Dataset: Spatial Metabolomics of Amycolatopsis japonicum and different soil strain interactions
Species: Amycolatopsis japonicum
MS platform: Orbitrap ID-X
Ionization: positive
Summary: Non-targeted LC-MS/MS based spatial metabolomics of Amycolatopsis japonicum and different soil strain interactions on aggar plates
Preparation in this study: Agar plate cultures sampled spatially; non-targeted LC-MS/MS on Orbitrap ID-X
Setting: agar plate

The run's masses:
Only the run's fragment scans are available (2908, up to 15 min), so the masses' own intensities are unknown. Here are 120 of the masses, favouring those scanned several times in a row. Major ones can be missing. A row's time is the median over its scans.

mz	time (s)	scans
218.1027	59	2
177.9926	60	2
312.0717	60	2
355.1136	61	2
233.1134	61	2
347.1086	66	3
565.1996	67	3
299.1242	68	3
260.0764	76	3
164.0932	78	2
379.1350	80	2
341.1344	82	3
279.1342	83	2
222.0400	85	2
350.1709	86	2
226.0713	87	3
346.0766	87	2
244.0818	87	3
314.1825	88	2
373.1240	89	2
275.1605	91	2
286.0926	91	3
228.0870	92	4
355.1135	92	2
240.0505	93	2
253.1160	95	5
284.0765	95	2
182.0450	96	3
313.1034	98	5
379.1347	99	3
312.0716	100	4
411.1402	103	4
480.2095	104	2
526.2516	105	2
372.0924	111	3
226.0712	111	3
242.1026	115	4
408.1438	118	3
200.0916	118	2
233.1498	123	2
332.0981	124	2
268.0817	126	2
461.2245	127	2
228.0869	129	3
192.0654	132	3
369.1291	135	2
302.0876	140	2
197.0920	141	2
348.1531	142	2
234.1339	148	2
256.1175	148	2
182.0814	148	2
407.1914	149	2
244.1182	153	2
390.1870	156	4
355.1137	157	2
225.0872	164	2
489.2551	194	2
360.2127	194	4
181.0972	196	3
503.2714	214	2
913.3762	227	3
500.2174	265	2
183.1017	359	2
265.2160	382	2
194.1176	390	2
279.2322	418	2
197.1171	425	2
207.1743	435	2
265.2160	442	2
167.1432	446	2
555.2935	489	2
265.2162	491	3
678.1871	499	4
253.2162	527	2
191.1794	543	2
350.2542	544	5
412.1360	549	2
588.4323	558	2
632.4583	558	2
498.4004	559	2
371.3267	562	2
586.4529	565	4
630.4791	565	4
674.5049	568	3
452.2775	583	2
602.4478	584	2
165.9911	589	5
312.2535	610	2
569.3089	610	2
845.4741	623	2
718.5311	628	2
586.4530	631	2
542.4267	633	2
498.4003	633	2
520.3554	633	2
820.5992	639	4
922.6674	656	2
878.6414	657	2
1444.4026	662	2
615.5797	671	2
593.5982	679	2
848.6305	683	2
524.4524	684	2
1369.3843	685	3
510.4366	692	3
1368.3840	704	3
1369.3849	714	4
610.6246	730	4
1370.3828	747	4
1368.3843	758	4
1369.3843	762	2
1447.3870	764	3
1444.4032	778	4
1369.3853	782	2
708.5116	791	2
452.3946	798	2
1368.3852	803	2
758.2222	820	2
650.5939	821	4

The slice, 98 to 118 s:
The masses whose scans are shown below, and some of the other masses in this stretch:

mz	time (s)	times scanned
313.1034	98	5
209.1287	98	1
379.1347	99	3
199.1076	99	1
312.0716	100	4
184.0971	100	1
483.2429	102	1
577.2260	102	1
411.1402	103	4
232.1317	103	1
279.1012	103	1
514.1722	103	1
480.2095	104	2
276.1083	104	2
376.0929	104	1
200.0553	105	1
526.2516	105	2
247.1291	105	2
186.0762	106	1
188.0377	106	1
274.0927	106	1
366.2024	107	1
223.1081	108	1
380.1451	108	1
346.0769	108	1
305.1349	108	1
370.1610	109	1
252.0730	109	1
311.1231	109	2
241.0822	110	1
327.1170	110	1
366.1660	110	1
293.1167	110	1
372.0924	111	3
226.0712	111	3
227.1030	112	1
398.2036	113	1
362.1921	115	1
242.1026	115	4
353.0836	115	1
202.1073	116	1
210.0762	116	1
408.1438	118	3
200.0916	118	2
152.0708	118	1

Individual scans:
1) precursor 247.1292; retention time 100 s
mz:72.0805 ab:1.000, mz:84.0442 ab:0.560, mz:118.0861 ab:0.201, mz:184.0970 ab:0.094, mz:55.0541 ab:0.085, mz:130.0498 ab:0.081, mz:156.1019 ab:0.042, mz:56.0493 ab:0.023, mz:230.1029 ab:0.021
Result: The ion is C10H19N2O5+. Likely class: Carboxylic acids and derivatives.
Annotated peaks: 55.0541 C4H7+ (loss of C6H12N2O5); 72.0805 C4H10N+ (loss of C6H9NO5); 84.0442 C4H6NO+ (loss of C6H13NO4); 118.0861 C5H12NO2+ (loss of C5H7NO3); 130.0498 C5H8NO3+ (loss of C5H11NO2); 156.1019 C8H14NO2+ (loss of C2H5NO3); 184.0970 C9H14NO3+ (loss of CH5NO2)

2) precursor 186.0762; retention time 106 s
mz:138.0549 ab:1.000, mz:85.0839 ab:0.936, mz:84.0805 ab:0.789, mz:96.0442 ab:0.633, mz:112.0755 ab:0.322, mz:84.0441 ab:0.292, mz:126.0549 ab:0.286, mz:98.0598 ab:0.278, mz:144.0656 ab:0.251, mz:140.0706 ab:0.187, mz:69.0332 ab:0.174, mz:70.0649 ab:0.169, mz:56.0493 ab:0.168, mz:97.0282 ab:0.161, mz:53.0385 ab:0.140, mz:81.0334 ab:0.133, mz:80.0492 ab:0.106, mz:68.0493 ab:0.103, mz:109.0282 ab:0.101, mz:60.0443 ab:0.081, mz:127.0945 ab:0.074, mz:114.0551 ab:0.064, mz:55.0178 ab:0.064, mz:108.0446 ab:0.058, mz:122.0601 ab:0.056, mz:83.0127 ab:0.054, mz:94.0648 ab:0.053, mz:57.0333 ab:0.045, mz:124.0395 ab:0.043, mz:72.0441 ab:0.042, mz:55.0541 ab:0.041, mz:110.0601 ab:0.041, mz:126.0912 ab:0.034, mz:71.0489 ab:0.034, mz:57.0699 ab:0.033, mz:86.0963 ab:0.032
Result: The ion is C8H12NO4+.
Annotated peaks: 53.0385 C4H5+ (loss of C4H7NO4); 55.0178 C3H3O+ (loss of C5H9NO3); 55.0541 C4H7+ (loss of C4H5NO4); 56.0493 C3H6N+ (loss of C5H6O4); 57.0333 C3H5O+ (loss of C5H7NO3); 60.0443 C2H6NO+ (loss of C6H6O3); 68.0493 C4H6N+ (loss of C4H6O4); 69.0332 C4H5O+ (loss of C4H7NO3); 70.0649 C4H8N+ (loss of C4H4O4); 72.0441 C3H6NO+ (loss of C5H6O3); 80.0492 C5H6N+ (loss of C3H6O4); 81.0334 C5H5O+ (loss of C3H7NO3); 83.0127 C4H3O2+ (loss of C4H9NO2); 84.0441 C4H6NO+ (loss of C4H6O3); 84.0805 C5H10N+ (loss of C3H2O4); 94.0648 C6H8N+ (loss of C2H4O4); 96.0442 C5H6NO+ (loss of C3H6O3); 97.0282 C5H5O2+ (loss of C3H7NO2); 98.0598 C5H8NO+ (loss of C3H4O3); 108.0446 C6H6NO+ (loss of C2H6O3); 109.0282 C6H5O2+ (loss of C2H7NO2); 110.0601 C6H8NO+ (loss of C2H4O3); 112.0755 C6H10NO+ (loss of C2H2O3); 114.0551 C5H8NO2+ (loss of C3H4O2); 122.0601 C7H8NO+ (loss of CH2O2 + H2O); 124.0395 C6H6NO2+ (loss of C2H6O2); 126.0549 C6H8NO2+ (loss of C2H4O2); 138.0549 C7H8NO2+ (loss of CH4O2); 140.0706 C7H10NO2+ (loss of CH2O2); 144.0656 C6H10NO3+ (loss of C2H2O)

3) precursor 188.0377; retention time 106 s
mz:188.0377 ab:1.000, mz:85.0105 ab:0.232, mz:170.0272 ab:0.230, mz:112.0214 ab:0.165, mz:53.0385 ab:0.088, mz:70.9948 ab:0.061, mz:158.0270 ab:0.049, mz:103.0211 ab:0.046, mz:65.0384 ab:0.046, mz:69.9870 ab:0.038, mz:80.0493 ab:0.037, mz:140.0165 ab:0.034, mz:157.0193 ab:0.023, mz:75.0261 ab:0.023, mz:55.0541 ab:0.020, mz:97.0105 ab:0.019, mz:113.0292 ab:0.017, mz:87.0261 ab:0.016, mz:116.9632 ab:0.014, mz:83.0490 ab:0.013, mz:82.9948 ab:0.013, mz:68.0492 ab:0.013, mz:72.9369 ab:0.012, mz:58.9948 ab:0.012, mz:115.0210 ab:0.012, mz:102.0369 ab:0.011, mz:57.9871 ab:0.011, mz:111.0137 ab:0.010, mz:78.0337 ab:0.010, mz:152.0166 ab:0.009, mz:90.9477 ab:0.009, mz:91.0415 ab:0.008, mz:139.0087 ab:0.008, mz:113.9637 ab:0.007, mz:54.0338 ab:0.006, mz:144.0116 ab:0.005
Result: Likely formula C7H9NO3S ([M+H]+, ion C7H10NO3S+). Likely class: Azoles.
Possible structures for C7H9NO3S [M+H]+ (probability): 0.20 5-(2-hydroxyethyl)-4-methyl-1,3-thiazole-2-carboxylic acid, Cc1nc(C(=O)O)sc1CCO; 0.80 something else
Annotated peaks: 53.0385 C4H5+ (loss of C3H5NO3S); 55.0541 C4H7+ (loss of C3H3NO3S); 58.9948 C2H3S+ (loss of C5H7NO3); 65.0384 C5H5+ (loss of C2H5NO3S); 68.0492 C4H6N+ (loss of C3H4O3S); 70.9948 C3H3S+ (loss of C4H7NO3); 75.0261 C3H7S+ (loss of C4H3NO3); 78.0337 C5H4N+ (loss of C2H6O3S); 80.0493 C5H6N+ (loss of C2H4O3S); 82.9948 C4H3S+ (loss of C3H7NO3); 83.0490 C5H7O+ (loss of C2H3NO2S); 85.0105 C4H5S+ (loss of C3H5NO3); 87.0261 C4H7S+ (loss of C3H3NO3); 97.0105 C5H5S+ (loss of C2H5NO3); 102.0369 C4H8NS+ (loss of C3H2O3); 103.0211 C4H7OS+ (loss of C3H3NO2); 112.0214 C5H6NS+ (loss of C2H4O3); 115.0210 C5H7OS+ (loss of C2H3NO2); 116.9632 C3HO3S+ (loss of C4H9N); 140.0165 C6H6NOS+ (loss of CH4O2); 157.0193 C6H7NO2S+•; 158.0270 C6H8NO2S+ (loss of CH2O); 170.0272 C7H8NO2S+ (loss of H2O); 188.0377 precursor

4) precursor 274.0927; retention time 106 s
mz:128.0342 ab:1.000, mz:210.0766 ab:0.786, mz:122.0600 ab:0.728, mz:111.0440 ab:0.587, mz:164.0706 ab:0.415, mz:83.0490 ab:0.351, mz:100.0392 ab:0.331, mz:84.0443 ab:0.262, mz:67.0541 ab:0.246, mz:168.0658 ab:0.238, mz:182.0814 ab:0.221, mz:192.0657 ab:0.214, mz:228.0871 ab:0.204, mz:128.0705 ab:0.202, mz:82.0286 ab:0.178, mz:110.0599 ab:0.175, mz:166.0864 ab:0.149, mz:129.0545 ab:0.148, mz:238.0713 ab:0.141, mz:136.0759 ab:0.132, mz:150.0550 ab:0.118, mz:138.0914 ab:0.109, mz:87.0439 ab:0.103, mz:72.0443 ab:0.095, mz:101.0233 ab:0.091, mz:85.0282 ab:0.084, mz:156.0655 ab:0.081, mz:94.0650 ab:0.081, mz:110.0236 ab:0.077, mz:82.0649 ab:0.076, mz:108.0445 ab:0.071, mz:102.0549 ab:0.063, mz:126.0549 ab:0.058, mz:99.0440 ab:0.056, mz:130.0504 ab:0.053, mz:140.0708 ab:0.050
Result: Likely formula C11H15NO7 ([M+H]+, ion C11H16NO7+).
Annotated peaks: 67.0541 C5H7+; 72.0443 C3H6NO+; 82.0286 C4H4NO+ (loss of C7H12O6); 82.0649 C5H8N+ (loss of C6H8O7); 83.0490 C5H7O+ (loss of C6H9NO6); 84.0443 C4H6NO+ (loss of C7H10O6); 85.0282 C4H5O2+ (loss of C7H11NO5); 87.0439 C4H7O2+ (loss of C7H9NO5); 94.0650 C6H8N+ (loss of C5H8O7); 99.0440 C5H7O2+ (loss of C6H9NO5); 100.0392 C4H6NO2+ (loss of C7H10O5); 101.0233 C4H5O3+ (loss of C7H11NO4); 102.0549 C4H8NO2+ (loss of C7H8O5); 108.0445 C6H6NO+ (loss of C5H10O6); 110.0236 C5H4NO2+ (loss of C6H12O5); 110.0599 C6H8NO+ (loss of C5H8O6); 111.0440 C6H7O2+ (loss of C5H9NO5); 122.0600 C7H8NO+ (loss of C4H8O6); 126.0549 C6H8NO2+ (loss of C5H8O5); 128.0342 C5H6NO3+ (loss of C6H10O4); 128.0705 C6H10NO2+ (loss of C5H6O5); 129.0545 C6H9O3+ (loss of C5H7NO4); 130.0504 C5H8NO3+ (loss of C6H8O4); 136.0759 C8H10NO+ (loss of C3H6O6); 138.0914 C8H12NO+ (loss of C3H4O6); 140.0708 C7H10NO2+ (loss of C4H6O5); 150.0550 C8H8NO2+ (loss of C3H8O5); 156.0655 C7H10NO3+ (loss of C4H6O4); 164.0706 C9H10NO2+ (loss of C2H6O5); 166.0864 C9H12NO2+ (loss of C2H4O5); 168.0658 C8H10NO3+ (loss of C3H6O4); 182.0814 C9H12NO3+ (loss of C2H4O4); 192.0657 C10H10NO3+; 210.0766 C10H12NO4+ (loss of CH2O2 + H2O); 228.0871 C10H14NO5+ (loss of CH2O2); 238.0713 C11H12NO5+ (loss of 2 H2O)

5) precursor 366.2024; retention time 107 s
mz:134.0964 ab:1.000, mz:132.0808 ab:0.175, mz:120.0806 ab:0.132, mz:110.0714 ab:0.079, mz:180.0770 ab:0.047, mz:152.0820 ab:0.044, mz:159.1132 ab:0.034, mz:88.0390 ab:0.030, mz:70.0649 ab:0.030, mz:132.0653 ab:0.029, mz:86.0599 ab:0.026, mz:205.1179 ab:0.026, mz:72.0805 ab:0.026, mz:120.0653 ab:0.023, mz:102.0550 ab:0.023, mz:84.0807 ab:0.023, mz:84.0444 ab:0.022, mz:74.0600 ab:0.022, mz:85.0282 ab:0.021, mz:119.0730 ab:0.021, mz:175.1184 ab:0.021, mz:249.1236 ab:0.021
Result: Likely formula C18H27N3O5 ([M+H]+, ion C18H28N3O5+).
Possible structures for C18H27N3O5 [M+H]+ (probability): 0.13 CNC(Cc1ccccc1)C(=O)NC(CO)C(=O)NC(C(=O)O)C(C)C (in silico); 0.03 CNC(Cc1ccccc1)C(=O)NC(C(=O)NC(CO)C(=O)O)C(C)C (in silico); 0.84 something else
Annotated peaks: 110.0714 C5H8N3+; 120.0806 C8H10N+; 132.0808 C9H10N+; 134.0964 C9H12N+; 152.0820 C7H10N3O+; 180.0770 C8H10N3O2+ (loss of C10H18O3)

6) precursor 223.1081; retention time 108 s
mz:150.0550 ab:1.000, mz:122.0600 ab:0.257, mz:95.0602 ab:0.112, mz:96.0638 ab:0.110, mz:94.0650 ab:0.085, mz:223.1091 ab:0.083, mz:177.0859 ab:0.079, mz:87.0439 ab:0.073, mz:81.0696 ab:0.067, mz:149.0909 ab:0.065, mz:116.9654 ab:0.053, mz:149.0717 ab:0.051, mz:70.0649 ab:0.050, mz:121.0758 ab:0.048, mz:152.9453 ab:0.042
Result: Likely formula C11H14N2O3 ([M+H]+, ion C11H15N2O3+).
Annotated peaks: 70.0649 C4H8N+ (loss of C7H7NO3); 81.0696 C6H9+ (loss of C5H6N2O3); 87.0439 C4H7O2+ (loss of C7H8N2O); 94.0650 C6H8N+ (loss of C5H7NO3); 95.0602 C5H7N2+ (loss of C6H8O3); 121.0758 C7H9N2+ (loss of C4H6O3); 122.0600 C7H8NO+ (loss of C4H7NO2); 149.0717 C8H9N2O+ (loss of C3H6O2); 150.0550 C8H8NO2+ (loss of C3H7NO); 223.1091 precursor

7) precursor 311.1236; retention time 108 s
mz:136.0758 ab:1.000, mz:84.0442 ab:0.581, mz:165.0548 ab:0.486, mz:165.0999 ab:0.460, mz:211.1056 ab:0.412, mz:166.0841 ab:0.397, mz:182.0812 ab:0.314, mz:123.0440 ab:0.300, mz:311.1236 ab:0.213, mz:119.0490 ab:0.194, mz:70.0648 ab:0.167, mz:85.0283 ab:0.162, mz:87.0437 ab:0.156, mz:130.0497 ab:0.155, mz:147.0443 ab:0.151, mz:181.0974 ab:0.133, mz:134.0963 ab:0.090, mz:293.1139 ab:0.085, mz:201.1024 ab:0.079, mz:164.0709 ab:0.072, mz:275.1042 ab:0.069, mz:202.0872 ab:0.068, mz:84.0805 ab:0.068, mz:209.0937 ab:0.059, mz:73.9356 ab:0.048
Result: Tentative: Glutamyltyrosine (C14H18N2O6, [M+H]+), NC(CCC(=O)NC(Cc1ccc(O)cc1)C(=O)O)C(=O)O, or a close isomer. Ambiguous: alpha-Glutamyl-Tyrosine (NC(CCC(=O)O)C(O)=NC(Cc1ccc(O)cc1)C(=O)O) fits too. Compound class: Organic acids and derivatives > Carboxylic acids and derivatives.
Annotated peaks: 84.0442 C4H6NO+; 119.0490 C8H7O+ (loss of C6H12N2O5); 123.0440 C7H7O2+ (loss of C7H12N2O4); 130.0497 C5H8NO3+ (loss of C9H11NO3); 136.0758 C8H10NO+ (loss of C6H9NO5); 147.0443 C9H7O2+ (loss of C5H12N2O4); 165.0548 C9H9O3+ (loss of C5H10N2O3); 182.0812 C9H12NO3+ (loss of C5H7NO3); 311.1236 precursor

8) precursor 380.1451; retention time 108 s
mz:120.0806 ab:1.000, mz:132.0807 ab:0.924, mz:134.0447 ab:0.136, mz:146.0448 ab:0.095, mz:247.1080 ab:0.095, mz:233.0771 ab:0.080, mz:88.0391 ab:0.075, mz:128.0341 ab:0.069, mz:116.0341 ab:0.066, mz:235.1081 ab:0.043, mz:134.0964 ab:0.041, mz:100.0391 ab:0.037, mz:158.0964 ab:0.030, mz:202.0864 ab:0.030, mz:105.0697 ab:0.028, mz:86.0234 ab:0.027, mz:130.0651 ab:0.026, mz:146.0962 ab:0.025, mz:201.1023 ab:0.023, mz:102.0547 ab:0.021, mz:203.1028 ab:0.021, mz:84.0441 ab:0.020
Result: Best ion formula, uncertain: C17H22N3O7+. This ion alone may not settle the call.
Annotated peaks: 88.0391 C3H6NO2+; 116.0341 C4H6NO3+; 120.0806 C8H10N+; 128.0341 C5H6NO3+; 132.0807 C9H10N+; 134.0447 C4H8NO4+; 134.0964 C9H12N+; 146.0448 C5H8NO4+; 233.0771 C8H13N2O6+ (loss of C9H9NO); 235.1081 C12H15N2O3+ (loss of C5H7NO4); 247.1080 C13H15N2O3+ (loss of C4H7NO4)

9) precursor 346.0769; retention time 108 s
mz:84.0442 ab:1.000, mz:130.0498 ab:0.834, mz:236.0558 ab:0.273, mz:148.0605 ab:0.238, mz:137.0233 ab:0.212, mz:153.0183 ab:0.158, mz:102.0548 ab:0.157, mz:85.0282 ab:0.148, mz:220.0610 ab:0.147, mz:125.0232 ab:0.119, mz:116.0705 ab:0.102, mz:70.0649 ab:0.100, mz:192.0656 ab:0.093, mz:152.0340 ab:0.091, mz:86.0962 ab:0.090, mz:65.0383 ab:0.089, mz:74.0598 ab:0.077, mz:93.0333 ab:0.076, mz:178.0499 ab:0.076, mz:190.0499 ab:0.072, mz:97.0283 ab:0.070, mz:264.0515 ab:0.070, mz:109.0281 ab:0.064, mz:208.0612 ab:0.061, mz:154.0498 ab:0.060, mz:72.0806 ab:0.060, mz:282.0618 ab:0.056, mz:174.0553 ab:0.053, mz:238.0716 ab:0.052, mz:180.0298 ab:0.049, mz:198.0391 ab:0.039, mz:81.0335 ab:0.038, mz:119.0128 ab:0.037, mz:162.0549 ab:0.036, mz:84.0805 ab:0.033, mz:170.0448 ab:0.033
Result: Best ion formula, uncertain: C13H16NO10+. Likely class: Carboxylic acids and derivatives.
Annotated peaks: 65.0383 C5H5+; 70.0649 C4H8N+; 72.0806 C4H10N+; 74.0598 C3H8NO+; 84.0442 C4H6NO+; 85.0282 C4H5O2+; 86.0962 C5H12N+; 93.0333 C6H5O+; 97.0283 C5H5O2+; 102.0548 C4H8NO2+; 109.0281 C6H5O2+; 116.0705 C5H10NO2+; 125.0232 C6H5O3+; 130.0498 C5H8NO3+; 137.0233 C7H5O3+; 148.0605 C5H10NO4+ (loss of C8H6O6); 152.0340 C7H6NO3+ (loss of C6H10O7); 153.0183 C7H5O4+ (loss of C6H11NO6); 154.0498 C7H8NO3+ (loss of C6H8O7); 174.0553 C10H8NO2+ (loss of C3H8O8); 178.0499 C9H8NO3+ (loss of C4H8O7); 180.0298 C8H6NO4+ (loss of C5H10O6); 190.0499 C10H8NO3+ (loss of C3H8O7); 192.0656 C10H10NO3+ (loss of C3H6O7); 220.0610 C11H10NO4+ (loss of C2H6O6); 236.0558 C11H10NO5+ (loss of C2H6O5); 238.0716 C11H12NO5+ (loss of C2H4O5)

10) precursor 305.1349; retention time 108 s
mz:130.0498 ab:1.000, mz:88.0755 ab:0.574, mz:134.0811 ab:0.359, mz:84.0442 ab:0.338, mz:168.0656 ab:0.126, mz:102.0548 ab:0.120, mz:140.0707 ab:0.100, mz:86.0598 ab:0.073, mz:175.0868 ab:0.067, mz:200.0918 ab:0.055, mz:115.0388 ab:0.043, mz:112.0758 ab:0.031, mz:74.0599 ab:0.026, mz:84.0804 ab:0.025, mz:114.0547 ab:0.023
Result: Likely formula C12H20N2O7 ([M+H]+, ion C12H21N2O7+). Likely class: Carboxylic acids and derivatives.
Annotated peaks: 84.0442 C4H6NO+; 86.0598 C4H8NO+; 88.0755 C4H10NO+; 102.0548 C4H8NO2+; 115.0388 C5H7O3+ (loss of C7H14N2O4); 130.0498 C5H8NO3+ (loss of C7H13NO4); 134.0811 C5H12NO3+ (loss of C7H9NO4); 140.0707 C7H10NO2+ (loss of C5H11NO5); 168.0656 C8H10NO3+ (loss of C4H11NO4); 175.0868 C10H11N2O+; 200.0918 C9H14NO4+ (loss of C3H7NO3)

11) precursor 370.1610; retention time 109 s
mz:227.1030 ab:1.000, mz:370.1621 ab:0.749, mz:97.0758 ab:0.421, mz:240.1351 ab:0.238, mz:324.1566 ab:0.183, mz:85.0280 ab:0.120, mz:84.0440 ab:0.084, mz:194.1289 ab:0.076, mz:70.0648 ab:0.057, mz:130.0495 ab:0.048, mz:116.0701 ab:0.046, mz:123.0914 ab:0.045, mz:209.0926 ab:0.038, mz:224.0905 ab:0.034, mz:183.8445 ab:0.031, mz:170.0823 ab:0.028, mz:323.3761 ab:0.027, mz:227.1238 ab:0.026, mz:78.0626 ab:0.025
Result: Best ion formula, uncertain: C16H24N3O7+. Likely class: Carboxylic acids and derivatives.
Annotated peaks: 70.0648 C4H8N+; 84.0440 C4H6NO+; 85.0280 C4H5O2+; 97.0758 C5H9N2+; 116.0701 C5H10NO2+; 123.0914 C7H11N2+; 130.0495 C5H8NO3+; 194.1289 C10H16N3O+ (loss of C6H8O6); 227.1030 C10H15N2O4+ (loss of C6H9NO3); 240.1351 C13H20O4+•; 370.1621 precursor

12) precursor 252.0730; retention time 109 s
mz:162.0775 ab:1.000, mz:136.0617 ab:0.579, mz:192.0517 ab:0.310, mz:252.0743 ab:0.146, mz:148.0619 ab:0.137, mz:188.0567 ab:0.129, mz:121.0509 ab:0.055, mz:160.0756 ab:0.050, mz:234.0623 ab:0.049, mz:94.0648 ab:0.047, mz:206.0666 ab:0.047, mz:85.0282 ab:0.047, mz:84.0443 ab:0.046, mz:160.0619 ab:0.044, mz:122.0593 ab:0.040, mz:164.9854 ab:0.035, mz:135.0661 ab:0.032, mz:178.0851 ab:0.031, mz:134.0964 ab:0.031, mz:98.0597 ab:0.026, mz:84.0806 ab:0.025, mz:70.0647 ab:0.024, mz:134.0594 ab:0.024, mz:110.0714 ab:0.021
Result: Tentatively 2-(9H-purin-6-ylamino)butanedioic acid, O=C(O)CC(Nc1ncnc2[nH]cnc12)C(=O)O (C9H9N5O4, [M+H]+). Likely class: Carboxylic acids and derivatives.
Possible structures for C9H9N5O4 [M+H]+ (probability): 0.70 2-(9H-purin-6-ylamino)butanedioic acid, O=C(O)CC(Nc1ncnc2[nH]cnc12)C(=O)O; 0.30 something else
Annotated peaks: 84.0443 C4H6NO+ (loss of C5H4N4O3); 85.0282 C4H5O2+ (loss of C5H5N5O2); 94.0648 C6H8N+ (loss of C3H2N4O4); 121.0509 C5H5N4+ (loss of C4H5NO4); 122.0593 C7H8NO+ (loss of C2H2N4O3); 136.0617 C5H6N5+ (loss of C4H4O4); 148.0619 C6H6N5+ (loss of C3H4O4); 160.0619 C7H6N5+ (loss of C2H4O4); 162.0775 C7H8N5+ (loss of C2H2O4); 188.0567 C8H6N5O+ (loss of CH2O2 + H2O); 192.0517 C7H6N5O2+ (loss of C2H4O2); 206.0666 C8H8N5O2+ (loss of CH2O2); 234.0623 C9H8N5O3+ (loss of H2O); 252.0743 precursor

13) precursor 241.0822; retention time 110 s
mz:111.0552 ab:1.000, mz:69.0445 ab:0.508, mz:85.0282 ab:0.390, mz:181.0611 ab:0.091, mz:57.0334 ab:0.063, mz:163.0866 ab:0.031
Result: The ion is C10H13N2O5+.
Annotated peaks: 57.0334 C3H5O+ (loss of C7H8N2O4); 69.0445 C3H5N2+ (loss of C7H8O5); 85.0282 C4H5O2+ (loss of C6H8N2O3); 111.0552 C5H7N2O+ (loss of C5H6O4); 181.0611 C8H9N2O3+ (loss of C2H4O2)

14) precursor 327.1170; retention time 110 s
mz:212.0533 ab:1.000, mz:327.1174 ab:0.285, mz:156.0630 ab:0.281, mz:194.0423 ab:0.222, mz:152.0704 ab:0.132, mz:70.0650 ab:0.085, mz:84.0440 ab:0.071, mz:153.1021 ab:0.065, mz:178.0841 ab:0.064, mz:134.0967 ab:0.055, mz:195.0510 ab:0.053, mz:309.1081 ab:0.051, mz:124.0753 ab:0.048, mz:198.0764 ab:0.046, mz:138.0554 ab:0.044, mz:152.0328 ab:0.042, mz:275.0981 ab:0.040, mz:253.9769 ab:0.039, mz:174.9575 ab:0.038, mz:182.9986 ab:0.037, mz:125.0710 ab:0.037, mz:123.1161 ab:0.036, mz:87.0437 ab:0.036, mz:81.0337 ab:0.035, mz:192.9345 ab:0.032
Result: Comes out with scan 10, and together they fit one molecule, C12H20N2O7, as [M+H]+ there and [M+Na]+ here. So this ion is probably C12H20N2NaO7+.
Annotated peaks: 70.0650 C4H8N+; 84.0440 C4H6NO+; 124.0753 C7H10NO+; 134.0967 C9H12N+ (loss of C3H8NNaO7); 138.0554 C7H8NO2+ (loss of C5H12NNaO5); 152.0704 C8H10NO2+ (loss of C4H10NNaO5); 153.1021 C8H13N2O+ (loss of C4H7NaO6); 156.0630 C5H11NNaO3+ (loss of C7H9NO4); 178.0841 C8H13NNaO2+ (loss of C4H7NO5); 194.0423 C7H9NNaO4+ (loss of C5H11NO3); 198.0764 C9H12NO4+ (loss of C3H8NNaO3); 212.0533 C7H11NNaO5+ (loss of C5H9NO2); 327.1174 precursor

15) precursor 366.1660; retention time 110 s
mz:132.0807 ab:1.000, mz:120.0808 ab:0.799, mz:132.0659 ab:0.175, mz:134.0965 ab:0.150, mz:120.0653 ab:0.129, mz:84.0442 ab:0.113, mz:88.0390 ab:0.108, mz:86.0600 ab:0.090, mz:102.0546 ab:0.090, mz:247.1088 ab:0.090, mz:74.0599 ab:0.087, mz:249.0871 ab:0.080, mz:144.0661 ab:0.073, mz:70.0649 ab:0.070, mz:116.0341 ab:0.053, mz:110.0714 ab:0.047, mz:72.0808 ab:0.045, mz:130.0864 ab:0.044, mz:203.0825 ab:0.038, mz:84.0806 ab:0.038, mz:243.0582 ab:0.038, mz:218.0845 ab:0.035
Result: Ranked ion formulas (unconfirmed): C17H24N3O6+ 0.68. If right, neutral C17H23N3O6, [M+H]+. If C17H24N3O6+: assigned product ions: 249.0871 C12H13N2O4+, 144.0661 C6H10NO3+, 134.0965 C9H12N+, 132.0807 C9H10N+, 132.0659 C5H10NO3+, 130.0864 C6H12NO2+, 120.0808 C8H10N+, 120.0653 C4H10NO3+, 116.0341 C4H6NO3+, 110.0714 C5H8N3+, 102.0546 C4H8NO2+, 88.0390 C3H6NO2+, 86.0600 C4H8NO+, 84.0442 C4H6NO+, 74.0599 C3H8NO+, 72.0808 C4H10N+, 70.0649 C4H8N+. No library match.

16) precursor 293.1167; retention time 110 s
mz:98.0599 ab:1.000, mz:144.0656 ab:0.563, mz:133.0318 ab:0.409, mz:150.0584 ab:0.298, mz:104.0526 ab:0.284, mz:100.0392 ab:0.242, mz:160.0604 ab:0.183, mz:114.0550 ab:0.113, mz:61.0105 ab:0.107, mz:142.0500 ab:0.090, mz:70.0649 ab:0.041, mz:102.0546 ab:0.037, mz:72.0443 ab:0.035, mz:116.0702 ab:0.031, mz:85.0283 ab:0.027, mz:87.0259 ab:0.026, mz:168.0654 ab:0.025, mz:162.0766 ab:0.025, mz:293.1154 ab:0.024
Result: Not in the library, but it fragments like gamma-Glutamylmethionine (CSCCC(N=C(O)CCC(N)C(=O)O)C(=O)O) offset by +14.0157 = +CH2. That gives C11H20N2O5S ([M+H]+). Treat the relationship as a lead only.
Annotated peaks: 61.0105 C2H5S+; 70.0649 C4H8N+; 85.0283 C4H5O2+; 87.0259 C4H7S+; 98.0599 C5H8NO+ (loss of C6H13NO4S); 102.0546 C4H8NO2+ (loss of C7H13NO3S); 104.0526 C4H10NS+ (loss of C7H11NO5); 116.0702 C5H10NO2+ (loss of C6H11NO3S); 133.0318 C5H9O2S+ (loss of C6H12N2O3); 144.0656 C6H10NO3+ (loss of C5H11NO2S); 150.0584 C5H12NO2S+ (loss of C6H9NO3); 168.0654 C8H10NO3+; 293.1154 precursor

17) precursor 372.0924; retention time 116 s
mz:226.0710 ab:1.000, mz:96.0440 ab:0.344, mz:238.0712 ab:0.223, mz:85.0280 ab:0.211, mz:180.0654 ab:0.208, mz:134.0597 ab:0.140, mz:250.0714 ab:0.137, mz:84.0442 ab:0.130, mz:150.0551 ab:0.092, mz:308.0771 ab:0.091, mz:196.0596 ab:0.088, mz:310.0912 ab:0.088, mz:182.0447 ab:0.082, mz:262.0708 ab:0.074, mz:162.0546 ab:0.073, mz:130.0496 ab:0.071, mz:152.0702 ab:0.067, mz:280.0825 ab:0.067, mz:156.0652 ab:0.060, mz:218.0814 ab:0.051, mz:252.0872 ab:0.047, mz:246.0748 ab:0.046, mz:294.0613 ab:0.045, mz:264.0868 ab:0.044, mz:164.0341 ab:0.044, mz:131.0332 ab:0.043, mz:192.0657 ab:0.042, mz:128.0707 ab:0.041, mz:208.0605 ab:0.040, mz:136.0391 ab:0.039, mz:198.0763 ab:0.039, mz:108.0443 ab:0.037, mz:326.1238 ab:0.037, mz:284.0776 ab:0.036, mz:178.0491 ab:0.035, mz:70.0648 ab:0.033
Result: Best ion formula, uncertain: C15H18NO10+. This ion alone may not settle the call.
Annotated peaks: 84.0442 C4H6NO+; 85.0280 C4H5O2+; 96.0440 C5H6NO+; 128.0707 C6H10NO2+; 130.0496 C5H8NO3+; 131.0332 C5H7O4+; 134.0597 C8H8NO+; 150.0551 C8H8NO2+; 152.0702 C8H10NO2+; 156.0652 C7H10NO3+; 162.0546 C9H8NO2+; 164.0341 C8H6NO3+; 180.0654 C9H10NO3+ (loss of C6H8O7); 182.0447 C8H8NO4+ (loss of C7H10O6); 192.0657 C10H10NO3+ (loss of C5H8O7); 196.0596 C9H10NO4+ (loss of C6H8O6); 208.0605 C10H10NO4+ (loss of C5H8O6); 218.0814 C12H12NO3+ (loss of C3H6O7); 226.0710 C10H12NO5+ (loss of C5H6O5); 238.0712 C11H12NO5+ (loss of C4H6O5); 246.0748 C13H12NO4+ (loss of C2H6O6); 250.0714 C12H12NO5+ (loss of C3H6O5); 252.0872 C12H14NO5+ (loss of C3H4O5); 262.0708 C13H12NO5+ (loss of C2H6O5); 264.0868 C13H14NO5+ (loss of C2H4O5); 294.0613 C13H12NO7+ (loss of C2H6O3); 308.0771 C14H14NO7+ (loss of CH2O2 + H2O); 310.0912 C14H16NO7+ (loss of CH2O3)

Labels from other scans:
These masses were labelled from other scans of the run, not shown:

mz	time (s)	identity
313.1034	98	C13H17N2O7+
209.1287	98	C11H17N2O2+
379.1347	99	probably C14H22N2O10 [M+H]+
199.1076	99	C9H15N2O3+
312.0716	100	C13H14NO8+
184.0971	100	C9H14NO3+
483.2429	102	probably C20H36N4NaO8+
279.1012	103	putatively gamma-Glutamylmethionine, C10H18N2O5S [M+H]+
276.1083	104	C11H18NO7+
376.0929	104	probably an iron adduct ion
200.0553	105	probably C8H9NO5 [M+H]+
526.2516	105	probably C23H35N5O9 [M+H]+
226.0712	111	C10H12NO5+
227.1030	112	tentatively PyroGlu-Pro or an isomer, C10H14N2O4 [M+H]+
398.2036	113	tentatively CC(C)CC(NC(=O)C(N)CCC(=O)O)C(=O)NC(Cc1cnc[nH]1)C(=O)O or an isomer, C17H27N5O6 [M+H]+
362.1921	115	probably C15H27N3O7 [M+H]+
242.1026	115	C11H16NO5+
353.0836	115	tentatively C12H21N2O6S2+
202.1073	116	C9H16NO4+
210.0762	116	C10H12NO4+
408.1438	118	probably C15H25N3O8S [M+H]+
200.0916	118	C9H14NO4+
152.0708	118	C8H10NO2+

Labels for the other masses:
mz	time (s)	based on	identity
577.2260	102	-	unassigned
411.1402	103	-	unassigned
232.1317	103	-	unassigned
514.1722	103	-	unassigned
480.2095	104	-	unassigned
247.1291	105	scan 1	C10H19N2O5+
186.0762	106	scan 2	C8H12NO4+
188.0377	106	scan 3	probably C7H9NO3S [M+H]+
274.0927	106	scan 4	probably C11H15NO7 [M+H]+
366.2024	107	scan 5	probably C18H27N3O5 [M+H]+
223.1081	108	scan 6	probably C11H14N2O3 [M+H]+
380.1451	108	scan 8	tentatively C17H22N3O7+
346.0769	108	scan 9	tentatively C13H16NO10+
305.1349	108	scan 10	probably C12H20N2O7 [M+H]+
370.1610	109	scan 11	tentatively C16H24N3O7+
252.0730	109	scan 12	tentatively 2-(9H-purin-6-ylamino)butanedioic acid, C9H9N5O4 [M+H]+
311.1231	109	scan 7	tentatively Glutamyltyrosine or an isomer, C14H18N2O6 [M+H]+
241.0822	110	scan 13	C10H13N2O5+
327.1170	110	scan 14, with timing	probably [M+Na]+ of the molecule that gives 305.1349 (C12H20N2O7)
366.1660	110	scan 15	unassigned
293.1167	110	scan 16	probably C11H20N2O5S [M+H]+
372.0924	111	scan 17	tentatively C15H18NO10+

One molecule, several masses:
- At 108 s, 2 masses probably come from one molecule, C12H20N2O7: 305.1349 [M+H]+ and 327.1170 [M+Na]+.